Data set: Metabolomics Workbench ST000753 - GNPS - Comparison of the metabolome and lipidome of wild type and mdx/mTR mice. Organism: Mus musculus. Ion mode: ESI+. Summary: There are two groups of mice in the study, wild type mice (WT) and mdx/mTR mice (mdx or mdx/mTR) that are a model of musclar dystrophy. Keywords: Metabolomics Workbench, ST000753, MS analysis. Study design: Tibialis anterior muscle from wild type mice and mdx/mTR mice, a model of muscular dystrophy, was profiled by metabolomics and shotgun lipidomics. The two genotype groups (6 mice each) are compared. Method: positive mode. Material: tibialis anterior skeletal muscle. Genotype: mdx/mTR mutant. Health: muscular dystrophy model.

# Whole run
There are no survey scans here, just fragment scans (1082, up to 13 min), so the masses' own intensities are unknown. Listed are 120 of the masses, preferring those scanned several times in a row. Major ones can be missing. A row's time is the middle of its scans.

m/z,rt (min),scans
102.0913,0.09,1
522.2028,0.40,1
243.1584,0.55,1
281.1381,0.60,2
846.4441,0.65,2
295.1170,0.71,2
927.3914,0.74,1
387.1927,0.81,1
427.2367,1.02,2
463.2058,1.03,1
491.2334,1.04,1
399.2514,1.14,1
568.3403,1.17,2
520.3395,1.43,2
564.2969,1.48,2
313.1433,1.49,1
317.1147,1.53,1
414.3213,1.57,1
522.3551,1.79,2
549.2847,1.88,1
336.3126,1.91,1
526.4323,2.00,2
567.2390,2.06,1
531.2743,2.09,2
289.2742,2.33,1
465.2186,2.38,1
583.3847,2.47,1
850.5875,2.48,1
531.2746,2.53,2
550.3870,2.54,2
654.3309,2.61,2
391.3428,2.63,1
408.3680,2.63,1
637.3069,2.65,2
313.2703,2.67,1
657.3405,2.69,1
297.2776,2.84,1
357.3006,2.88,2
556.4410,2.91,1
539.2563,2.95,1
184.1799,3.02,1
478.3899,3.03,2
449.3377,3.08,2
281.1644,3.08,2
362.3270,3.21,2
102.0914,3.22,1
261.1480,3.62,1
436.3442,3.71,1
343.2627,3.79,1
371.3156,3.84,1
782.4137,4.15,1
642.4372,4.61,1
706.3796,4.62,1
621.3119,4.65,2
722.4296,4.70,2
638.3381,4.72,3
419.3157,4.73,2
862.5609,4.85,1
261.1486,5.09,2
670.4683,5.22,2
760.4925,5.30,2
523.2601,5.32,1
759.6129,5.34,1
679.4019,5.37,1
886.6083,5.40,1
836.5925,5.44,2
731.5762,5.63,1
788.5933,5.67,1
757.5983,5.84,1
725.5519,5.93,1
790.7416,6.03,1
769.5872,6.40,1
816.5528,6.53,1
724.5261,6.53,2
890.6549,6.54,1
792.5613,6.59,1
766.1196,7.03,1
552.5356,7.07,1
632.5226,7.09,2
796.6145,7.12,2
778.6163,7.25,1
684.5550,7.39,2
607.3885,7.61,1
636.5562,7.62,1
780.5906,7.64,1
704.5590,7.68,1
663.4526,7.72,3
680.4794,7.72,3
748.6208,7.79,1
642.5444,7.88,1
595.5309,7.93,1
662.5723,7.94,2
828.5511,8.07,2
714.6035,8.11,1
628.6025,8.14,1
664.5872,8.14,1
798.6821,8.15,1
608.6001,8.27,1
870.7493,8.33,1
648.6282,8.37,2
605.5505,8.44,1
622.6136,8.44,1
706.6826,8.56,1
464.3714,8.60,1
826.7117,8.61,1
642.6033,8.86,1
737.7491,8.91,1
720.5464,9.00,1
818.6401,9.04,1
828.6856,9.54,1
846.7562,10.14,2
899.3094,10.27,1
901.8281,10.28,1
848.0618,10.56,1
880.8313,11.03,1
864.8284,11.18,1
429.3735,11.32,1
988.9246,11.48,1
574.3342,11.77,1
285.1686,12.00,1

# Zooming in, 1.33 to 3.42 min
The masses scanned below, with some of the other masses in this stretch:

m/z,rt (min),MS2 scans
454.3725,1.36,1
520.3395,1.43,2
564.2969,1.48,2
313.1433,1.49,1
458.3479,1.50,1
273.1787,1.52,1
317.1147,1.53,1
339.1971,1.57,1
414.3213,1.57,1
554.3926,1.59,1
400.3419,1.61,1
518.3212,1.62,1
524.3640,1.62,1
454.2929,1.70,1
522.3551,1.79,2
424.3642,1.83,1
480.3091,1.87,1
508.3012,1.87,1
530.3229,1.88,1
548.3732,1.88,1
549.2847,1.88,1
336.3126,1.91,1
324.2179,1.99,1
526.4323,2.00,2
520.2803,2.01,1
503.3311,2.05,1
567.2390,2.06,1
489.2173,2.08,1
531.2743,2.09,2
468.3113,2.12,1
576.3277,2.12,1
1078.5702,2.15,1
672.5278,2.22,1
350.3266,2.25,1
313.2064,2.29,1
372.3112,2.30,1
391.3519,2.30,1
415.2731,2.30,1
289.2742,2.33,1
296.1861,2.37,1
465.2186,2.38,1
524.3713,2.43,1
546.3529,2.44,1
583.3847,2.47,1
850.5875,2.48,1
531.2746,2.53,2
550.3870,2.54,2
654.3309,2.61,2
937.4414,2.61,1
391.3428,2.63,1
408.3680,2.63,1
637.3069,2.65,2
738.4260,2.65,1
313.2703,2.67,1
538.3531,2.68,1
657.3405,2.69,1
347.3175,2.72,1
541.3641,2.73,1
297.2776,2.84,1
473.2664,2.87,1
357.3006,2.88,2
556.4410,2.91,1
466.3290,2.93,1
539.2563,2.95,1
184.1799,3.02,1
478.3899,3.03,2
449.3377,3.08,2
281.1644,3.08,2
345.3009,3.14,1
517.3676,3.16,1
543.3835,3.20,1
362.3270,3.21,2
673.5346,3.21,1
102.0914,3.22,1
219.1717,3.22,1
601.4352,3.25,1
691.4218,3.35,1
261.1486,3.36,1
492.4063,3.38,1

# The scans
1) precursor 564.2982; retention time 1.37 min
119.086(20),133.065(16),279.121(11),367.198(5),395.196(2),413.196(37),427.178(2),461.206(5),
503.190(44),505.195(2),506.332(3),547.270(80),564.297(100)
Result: Ion C33H42NO7+, likely [M+NH4]+ of C33H38O7; structure open. (p = 0.74).
Peaks: 119.086 = C9H11+ | 133.065 = C9H9O+ | 413.196 = C24H29O6+ | 547.270 = C33H39O7+ (NH3 lost) | 564.297 = precursor

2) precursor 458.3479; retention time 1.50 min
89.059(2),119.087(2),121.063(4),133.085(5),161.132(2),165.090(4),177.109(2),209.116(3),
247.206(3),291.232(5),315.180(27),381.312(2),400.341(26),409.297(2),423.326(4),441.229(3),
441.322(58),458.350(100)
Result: Ion formula C25H48NO6+; adduct and structure open. (p = 0.99). Likely class: Benzene and substituted derivatives.
Peaks: 247.206 = C17H27O+ | 315.180 = C16H27O6+ | 400.341 = C23H46NO4+ (C2H2O2 lost) | 409.297 = C24H41O5+ | 441.322 = C25H45O6+ (NH3 lost) | 458.350 = precursor

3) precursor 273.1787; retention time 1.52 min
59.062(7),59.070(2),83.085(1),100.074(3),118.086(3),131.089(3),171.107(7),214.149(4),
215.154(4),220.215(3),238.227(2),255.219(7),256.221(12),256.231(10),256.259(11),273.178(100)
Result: Fragments with one fitting formula: 118.086 C5H12NO2+, 83.085 C6H11+. No formula scored well. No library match.

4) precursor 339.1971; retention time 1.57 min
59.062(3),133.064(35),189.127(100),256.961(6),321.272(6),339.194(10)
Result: Ion formula C22H27O3+; adduct and structure open. (p = 0.99).
Peaks: 133.064 = C9H9O+ | 189.127 = C13H17O+ | 339.194 = precursor

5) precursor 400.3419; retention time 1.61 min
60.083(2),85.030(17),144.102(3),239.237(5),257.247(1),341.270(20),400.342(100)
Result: Ion formula C23H46NO4+; adduct and structure open. (p = 1.00). Likely class: Fatty Acyls.
Peaks: 144.102 = C7H14NO2+ | 239.237 = C16H31O+ | 341.270 = C20H37O4+ (C3H9N lost) | 400.342 = precursor

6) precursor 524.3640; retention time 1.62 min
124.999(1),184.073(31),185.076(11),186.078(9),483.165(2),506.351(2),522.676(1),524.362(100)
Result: Tentative composition C26H53NO7P+. What was isolated is the M+2 isotope of that ion. (p = 0.82)

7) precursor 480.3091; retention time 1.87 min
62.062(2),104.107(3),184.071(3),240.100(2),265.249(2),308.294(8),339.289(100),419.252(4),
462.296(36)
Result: [M+H]+ of LPE 18:1, C23H46NO7P (rule-based lipid annotation).
Peaks: 308.294 = C20H38NO+ | 339.289 = C21H39O3+ | 462.296 = C23H45NO6P+ (H2O lost)

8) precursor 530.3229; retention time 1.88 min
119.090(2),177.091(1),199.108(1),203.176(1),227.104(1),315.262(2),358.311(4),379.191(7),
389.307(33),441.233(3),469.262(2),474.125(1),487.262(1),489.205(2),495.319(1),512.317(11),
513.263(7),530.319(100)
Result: [M+H]+ of LPE 22:4, C27H48NO7P (rule-based lipid annotation).
Peaks: 177.091 = C11H13O2+ | 227.104 = C8H20O5P+ | 358.311 = C24H40NO+ | 389.307 = C25H41O3+ | 512.317 = C27H47NO6P+ (H2O lost) | 530.319 = precursor

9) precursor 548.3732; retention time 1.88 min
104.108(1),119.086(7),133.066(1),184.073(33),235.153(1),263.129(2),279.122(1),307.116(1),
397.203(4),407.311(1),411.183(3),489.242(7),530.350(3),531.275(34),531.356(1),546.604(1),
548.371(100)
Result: [M+H]+ of LPC 20:2, C28H54NO7P (rule-based lipid annotation).
Peaks: 119.086 = C9H11+ | 184.073 = C5H15NO4P+ | 263.129 = C15H19O4+ | 548.371 = precursor

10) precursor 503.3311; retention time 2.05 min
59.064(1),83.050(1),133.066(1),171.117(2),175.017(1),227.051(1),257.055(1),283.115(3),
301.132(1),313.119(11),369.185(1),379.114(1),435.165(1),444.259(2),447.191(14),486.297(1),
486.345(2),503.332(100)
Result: Precursor loses C3H9N to 444.259. Fragments with one fitting formula: 171.117 C13H15+, 83.050 C5H7O+. No formula scored well. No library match.

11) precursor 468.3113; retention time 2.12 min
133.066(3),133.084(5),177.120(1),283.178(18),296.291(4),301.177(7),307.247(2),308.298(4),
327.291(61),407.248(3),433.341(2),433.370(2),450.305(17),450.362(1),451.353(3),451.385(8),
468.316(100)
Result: Lipid: LPE 17:0 (C22H46NO7P, [M+H]+).
Peaks: 133.066 = C9H9O+ | 301.177 = C12H30O6P+ | 327.291 = C20H39O3+

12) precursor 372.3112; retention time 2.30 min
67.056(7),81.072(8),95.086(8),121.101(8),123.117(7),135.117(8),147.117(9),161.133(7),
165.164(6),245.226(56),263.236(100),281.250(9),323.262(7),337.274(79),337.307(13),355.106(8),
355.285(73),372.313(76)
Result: Ion formula C21H42NO4+; adduct and structure open. (p = 1.00). Likely class: Fatty Acyls.
Peaks: 95.086 = C7H11+ | 121.101 = C9H13+ | 123.117 = C9H15+ | 135.117 = C10H15+ | 147.117 = C11H15+ | 161.133 = C12H17+ | 165.164 = C12H21+ | 245.226 = C18H29+ | 263.236 = C18H31O+ | 337.274 = C21H37O3+ (H2O + NH3 lost) | 355.285 = C21H39O4+ (NH3 lost) | 372.313 = precursor

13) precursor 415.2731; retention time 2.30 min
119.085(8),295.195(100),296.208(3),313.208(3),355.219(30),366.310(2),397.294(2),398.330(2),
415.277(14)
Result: Fragments with one fitting formula: 119.085 C9H11+. Tentative formulas, best first: C28H35N2O+ 0.22. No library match.

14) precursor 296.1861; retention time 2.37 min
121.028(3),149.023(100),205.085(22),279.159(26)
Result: Ion formula C16H26NO4+; adduct and structure open. This ion alone may not settle the call. (p = 0.94).
Peaks: 149.023 = C8H5O3+ | 279.159 = C16H23O4+ (NH3 lost)

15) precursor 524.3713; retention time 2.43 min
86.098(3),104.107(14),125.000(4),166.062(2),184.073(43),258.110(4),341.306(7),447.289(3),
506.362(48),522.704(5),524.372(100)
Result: [M+H]+ of LPC 18:0, C26H54NO7P (rule-based lipid annotation).
Peaks: 104.107 = C5H14NO+ | 125.000 = C2H6O4P+ | 166.062 = C5H13NO3P+ | 184.073 = C5H15NO4P+ | 258.110 = C8H21NO6P+ | 341.306 = C21H41O3+ | 447.289 = C23H44O6P+ | 506.362 = C26H53NO6P+ (H2O lost) | 524.372 = precursor

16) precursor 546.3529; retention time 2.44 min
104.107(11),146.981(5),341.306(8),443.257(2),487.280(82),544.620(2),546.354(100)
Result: Appears at about the same time as scan 15, and together they fit one molecule, C26H54NO7P, as [M+H]+ there and [M+Na]+ here. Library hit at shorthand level: LPC 18:0 | C26H54NO7P | [M+Na]+. Belongs to lysophosphatidylcholine.
Peaks: 104.107 = C5H14NO+ | 146.981 = C2H5NaO4P+ | 341.306 = C21H41O3+ | 487.280 = C23H45NaO7P+ (C3H9N lost) | 546.354 = precursor

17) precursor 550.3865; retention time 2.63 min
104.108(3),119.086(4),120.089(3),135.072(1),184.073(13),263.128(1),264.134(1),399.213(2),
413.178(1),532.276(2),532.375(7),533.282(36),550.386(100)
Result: Fragments are those of a lysophosphatidylcholine. Mass fits LPC 20:1, C28H56NO7P, as [M+H]+.
Peaks: 104.108 = C5H14NO+ | 119.086 = C9H11+ | 184.073 = C5H15NO4P+ | 532.375 = C28H55NO6P+ (H2O lost) | 550.386 = precursor

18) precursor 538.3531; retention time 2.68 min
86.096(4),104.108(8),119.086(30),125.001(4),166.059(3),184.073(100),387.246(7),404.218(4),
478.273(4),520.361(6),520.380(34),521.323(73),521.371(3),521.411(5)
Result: Fragments with one fitting formula: 119.086 C9H11+, 104.108 C5H14NO+. No formula scored well. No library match.

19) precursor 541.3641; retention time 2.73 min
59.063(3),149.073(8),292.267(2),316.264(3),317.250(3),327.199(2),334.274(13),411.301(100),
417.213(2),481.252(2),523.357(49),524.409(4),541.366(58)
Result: Ion C29H53N2O5S+, likely [M+H]+ of C29H52N2O5S; structure open. (p = 0.92). Likely class: Fatty Acyls.
Peaks: 334.274 = C21H36NO2+ | 411.301 = C26H39N2O2+ | 523.357 = C29H51N2O4S+ (H2O lost) | 541.366 = precursor
Structure candidates for C29H52N2O5S [M+H]+, most likely first: CCCCCC=CCC=CCCCCCCCC(=O)SCCNC(=O)CCNC(=O)C(O)C(C)(C)CO (in silico) (20%) | other (80%)

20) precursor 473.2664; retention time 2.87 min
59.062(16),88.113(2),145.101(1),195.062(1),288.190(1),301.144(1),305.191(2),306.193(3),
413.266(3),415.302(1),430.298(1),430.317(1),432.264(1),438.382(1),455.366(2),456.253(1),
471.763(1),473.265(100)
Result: Fragments with one fitting formula: 145.101 C11H13+, 88.113 C5H14N+. No formula scored well. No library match.

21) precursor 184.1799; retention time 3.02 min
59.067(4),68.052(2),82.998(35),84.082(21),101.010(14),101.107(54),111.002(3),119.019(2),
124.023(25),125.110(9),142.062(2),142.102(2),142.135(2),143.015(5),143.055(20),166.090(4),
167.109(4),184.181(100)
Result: Tentative composition C10H22N3+. The call may need more than this one scan.

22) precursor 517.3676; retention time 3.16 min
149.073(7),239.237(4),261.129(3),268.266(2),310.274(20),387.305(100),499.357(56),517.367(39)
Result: Ion C27H53N2O5S+, likely [M+H]+ of C27H52N2O5S; structure open. (p = 0.95). Likely class: Fatty Acyls.
Peaks: 310.274 = C19H36NO2+ | 387.305 = C21H43N2O2S+ | 499.357 = C27H51N2O4S+ (H2O lost) | 517.367 = precursor
Structure candidates for C27H52N2O5S [M+H]+, most likely first: CCCCCCCCCCCCCCCC(=O)SCCNC(=O)CCNC(=O)C(O)C(C)(C)CO (in silico) (17%) | other (83%)

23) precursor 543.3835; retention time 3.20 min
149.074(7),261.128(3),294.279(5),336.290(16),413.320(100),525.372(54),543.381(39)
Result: Ion C29H55N2O5S+, likely [M+H]+ of C29H54N2O5S; structure open. (p = 0.95). Likely class: Fatty Acyls.
Peaks: 149.074 = C5H13N2OS+ | 294.279 = C19H36NO+ | 336.290 = C21H38NO2+ | 413.320 = C23H45N2O2S+ | 525.372 = C29H53N2O4S+ (H2O lost) | 543.381 = precursor
Structure candidates for C29H54N2O5S [M+H]+, most likely first: CCCCCCCCC=CCCCCCCCC(=O)SCCNC(=O)CCNC(=O)C(O)C(C)(C)CO (in silico) (17%) | other (83%)

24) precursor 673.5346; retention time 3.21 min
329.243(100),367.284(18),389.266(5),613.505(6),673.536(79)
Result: Tentative formulas, best first: C37H73N2O8+ 0.14. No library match.

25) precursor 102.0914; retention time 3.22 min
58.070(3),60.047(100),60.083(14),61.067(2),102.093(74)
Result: Tentative composition C5H12NO+.

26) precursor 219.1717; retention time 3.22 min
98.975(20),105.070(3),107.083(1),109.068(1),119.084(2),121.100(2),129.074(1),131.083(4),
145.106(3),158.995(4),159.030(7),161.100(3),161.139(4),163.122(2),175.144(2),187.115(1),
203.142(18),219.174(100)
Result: No formula scored well. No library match.

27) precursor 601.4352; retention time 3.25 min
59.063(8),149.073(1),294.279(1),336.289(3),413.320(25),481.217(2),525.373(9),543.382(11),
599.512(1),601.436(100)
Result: Tentative formulas, best first: C39H57N2O3+ 0.09. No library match.

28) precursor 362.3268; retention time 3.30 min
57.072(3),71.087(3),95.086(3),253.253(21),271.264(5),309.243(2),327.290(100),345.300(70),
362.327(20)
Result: Likely the lipid MG 17:0 (C20H40O4, [M+NH4]+). (p = 0.83).
Peaks: 253.253 = C17H33O+ | 271.264 = C17H35O2+ (C3H9NO2 lost) | 327.290 = C20H39O3+ (H2O + NH3 lost) | 345.300 = C20H41O4+ (NH3 lost) | 362.327 = precursor

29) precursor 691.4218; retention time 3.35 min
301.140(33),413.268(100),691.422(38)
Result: Tentative composition C40H60NaO8+. (p = 0.65).
Peaks: 301.140 = C16H22NaO4+ | 691.422 = precursor

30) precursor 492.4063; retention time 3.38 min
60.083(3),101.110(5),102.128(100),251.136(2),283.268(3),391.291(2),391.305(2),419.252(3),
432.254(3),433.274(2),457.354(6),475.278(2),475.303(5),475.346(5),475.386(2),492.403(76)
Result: Tentative composition C30H54NO4+. This scan alone may not settle the call. (p = 0.72).
Peaks: 102.128 = C6H16N+ | 492.403 = precursor

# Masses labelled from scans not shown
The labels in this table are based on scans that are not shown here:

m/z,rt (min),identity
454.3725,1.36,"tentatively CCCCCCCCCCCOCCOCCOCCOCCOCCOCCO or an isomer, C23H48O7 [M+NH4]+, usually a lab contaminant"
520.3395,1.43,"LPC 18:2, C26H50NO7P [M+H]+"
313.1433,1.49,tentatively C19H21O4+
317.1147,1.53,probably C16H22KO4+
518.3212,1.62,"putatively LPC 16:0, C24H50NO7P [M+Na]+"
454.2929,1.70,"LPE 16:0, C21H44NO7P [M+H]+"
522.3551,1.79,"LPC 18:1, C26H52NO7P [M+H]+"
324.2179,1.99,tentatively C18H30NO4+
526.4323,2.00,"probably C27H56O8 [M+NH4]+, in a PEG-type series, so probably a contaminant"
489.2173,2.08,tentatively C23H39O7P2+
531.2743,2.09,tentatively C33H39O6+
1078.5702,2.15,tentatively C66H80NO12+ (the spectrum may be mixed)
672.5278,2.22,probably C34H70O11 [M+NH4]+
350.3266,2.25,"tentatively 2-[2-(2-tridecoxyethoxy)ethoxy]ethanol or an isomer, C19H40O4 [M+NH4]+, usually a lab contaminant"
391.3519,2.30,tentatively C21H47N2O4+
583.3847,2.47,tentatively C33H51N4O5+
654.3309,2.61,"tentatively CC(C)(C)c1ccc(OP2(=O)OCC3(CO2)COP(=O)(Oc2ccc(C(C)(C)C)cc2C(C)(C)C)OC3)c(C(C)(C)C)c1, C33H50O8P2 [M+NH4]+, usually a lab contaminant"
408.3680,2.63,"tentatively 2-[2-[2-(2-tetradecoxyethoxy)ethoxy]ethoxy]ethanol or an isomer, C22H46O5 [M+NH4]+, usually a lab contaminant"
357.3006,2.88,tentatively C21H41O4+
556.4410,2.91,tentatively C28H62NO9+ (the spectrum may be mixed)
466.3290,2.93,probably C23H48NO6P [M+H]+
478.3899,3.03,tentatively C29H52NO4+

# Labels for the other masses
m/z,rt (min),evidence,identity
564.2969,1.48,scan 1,probably C33H38O7 [M+NH4]+
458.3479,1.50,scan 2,C25H48NO6+
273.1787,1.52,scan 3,not assigned
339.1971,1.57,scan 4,C22H27O3+
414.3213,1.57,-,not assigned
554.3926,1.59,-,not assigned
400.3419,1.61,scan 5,C23H46NO4+
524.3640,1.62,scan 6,perhaps an isotope peak of C26H53NO7P+
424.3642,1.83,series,"likely a PEG-type polymer or detergent, one of a series 44.026 Da apart in neutral mass"
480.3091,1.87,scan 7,"LPE 18:1, C23H46NO7P [M+H]+"
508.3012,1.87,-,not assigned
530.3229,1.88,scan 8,"LPE 22:4, C27H48NO7P [M+H]+"
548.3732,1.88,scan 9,"LPC 20:2, C28H54NO7P [M+H]+"
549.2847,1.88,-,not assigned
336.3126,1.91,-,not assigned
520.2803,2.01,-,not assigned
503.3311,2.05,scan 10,not assigned
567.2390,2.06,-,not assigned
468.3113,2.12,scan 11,"LPE 17:0, C22H46NO7P [M+H]+"
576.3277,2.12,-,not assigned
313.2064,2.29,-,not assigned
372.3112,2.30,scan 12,C21H42NO4+
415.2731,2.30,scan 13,not assigned
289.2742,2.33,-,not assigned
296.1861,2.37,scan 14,probably C16H26NO4+
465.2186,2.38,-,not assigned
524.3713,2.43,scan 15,"LPC 18:0, C26H54NO7P [M+H]+"
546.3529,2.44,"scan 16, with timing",probably [M+Na]+ of the molecule that gives 524.3713 (LPC 18:0)
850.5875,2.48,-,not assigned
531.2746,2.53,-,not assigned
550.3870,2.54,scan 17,"LPC 20:1, C28H56NO7P [M+H]+"
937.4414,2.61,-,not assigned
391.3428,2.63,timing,"probably [M+H]+ of the molecule that gives 408.3680 (C22H46O5), usually a lab contaminant"
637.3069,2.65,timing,"probably [M+H]+ of the molecule that gives 654.3309 (C33H50O8P2), usually a lab contaminant"
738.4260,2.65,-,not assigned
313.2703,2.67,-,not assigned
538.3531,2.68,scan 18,not assigned
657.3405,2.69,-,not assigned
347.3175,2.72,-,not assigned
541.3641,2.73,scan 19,probably C29H52N2O5S [M+H]+
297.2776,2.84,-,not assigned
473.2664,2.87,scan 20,not assigned
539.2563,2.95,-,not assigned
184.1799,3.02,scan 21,tentatively C10H22N3+
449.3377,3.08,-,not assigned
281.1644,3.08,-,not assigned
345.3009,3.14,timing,probably [M+H]+ of the molecule that gives 362.3270 (likely MG 17:0)
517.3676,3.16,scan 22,probably C27H52N2O5S [M+H]+
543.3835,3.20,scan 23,probably C29H54N2O5S [M+H]+
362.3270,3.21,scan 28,"likely MG 17:0, C20H40O4 [M+NH4]+"
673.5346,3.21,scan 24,not assigned
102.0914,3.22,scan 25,tentatively C5H12NO+
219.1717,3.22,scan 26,not assigned
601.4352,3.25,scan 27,not assigned
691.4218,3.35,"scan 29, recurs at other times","tentatively C40H60NaO8+ (perhaps background, or a peak's tail)"
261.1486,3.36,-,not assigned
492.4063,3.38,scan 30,tentatively C30H54NO4+

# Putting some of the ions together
- At 2.43 min, 2 masses probably come from one molecule, LPC 18:0 (C26H54NO7P): 524.3713 [M+H]+ and 546.3529 [M+Na]+.
- At 2.61 min, 2 masses probably come from one molecule, tentatively CC(C)(C)c1ccc(OP2(=O)OCC3(CO2)COP(=O)(Oc2ccc(C(C)(C)C)cc2C(C)(C)C)OC3)c(C(C)(C)C)c1 (C33H50O8P2), usually a lab contaminant: 654.3309 [M+NH4]+ and 637.3069 [M+H]+.
- At 2.63 min, 2 masses probably come from one molecule, tentatively 2-[2-[2-(2-tetradecoxyethoxy)ethoxy]ethoxy]ethanol or an isomer (C22H46O5), usually a lab contaminant: 408.3680 [M+NH4]+ and 391.3428 [M+H]+.
- At 3.21 min, 2 masses probably come from one molecule, likely MG 17:0 (C20H40O4): 362.3270 [M+NH4]+ and 345.3009 [M+H]+.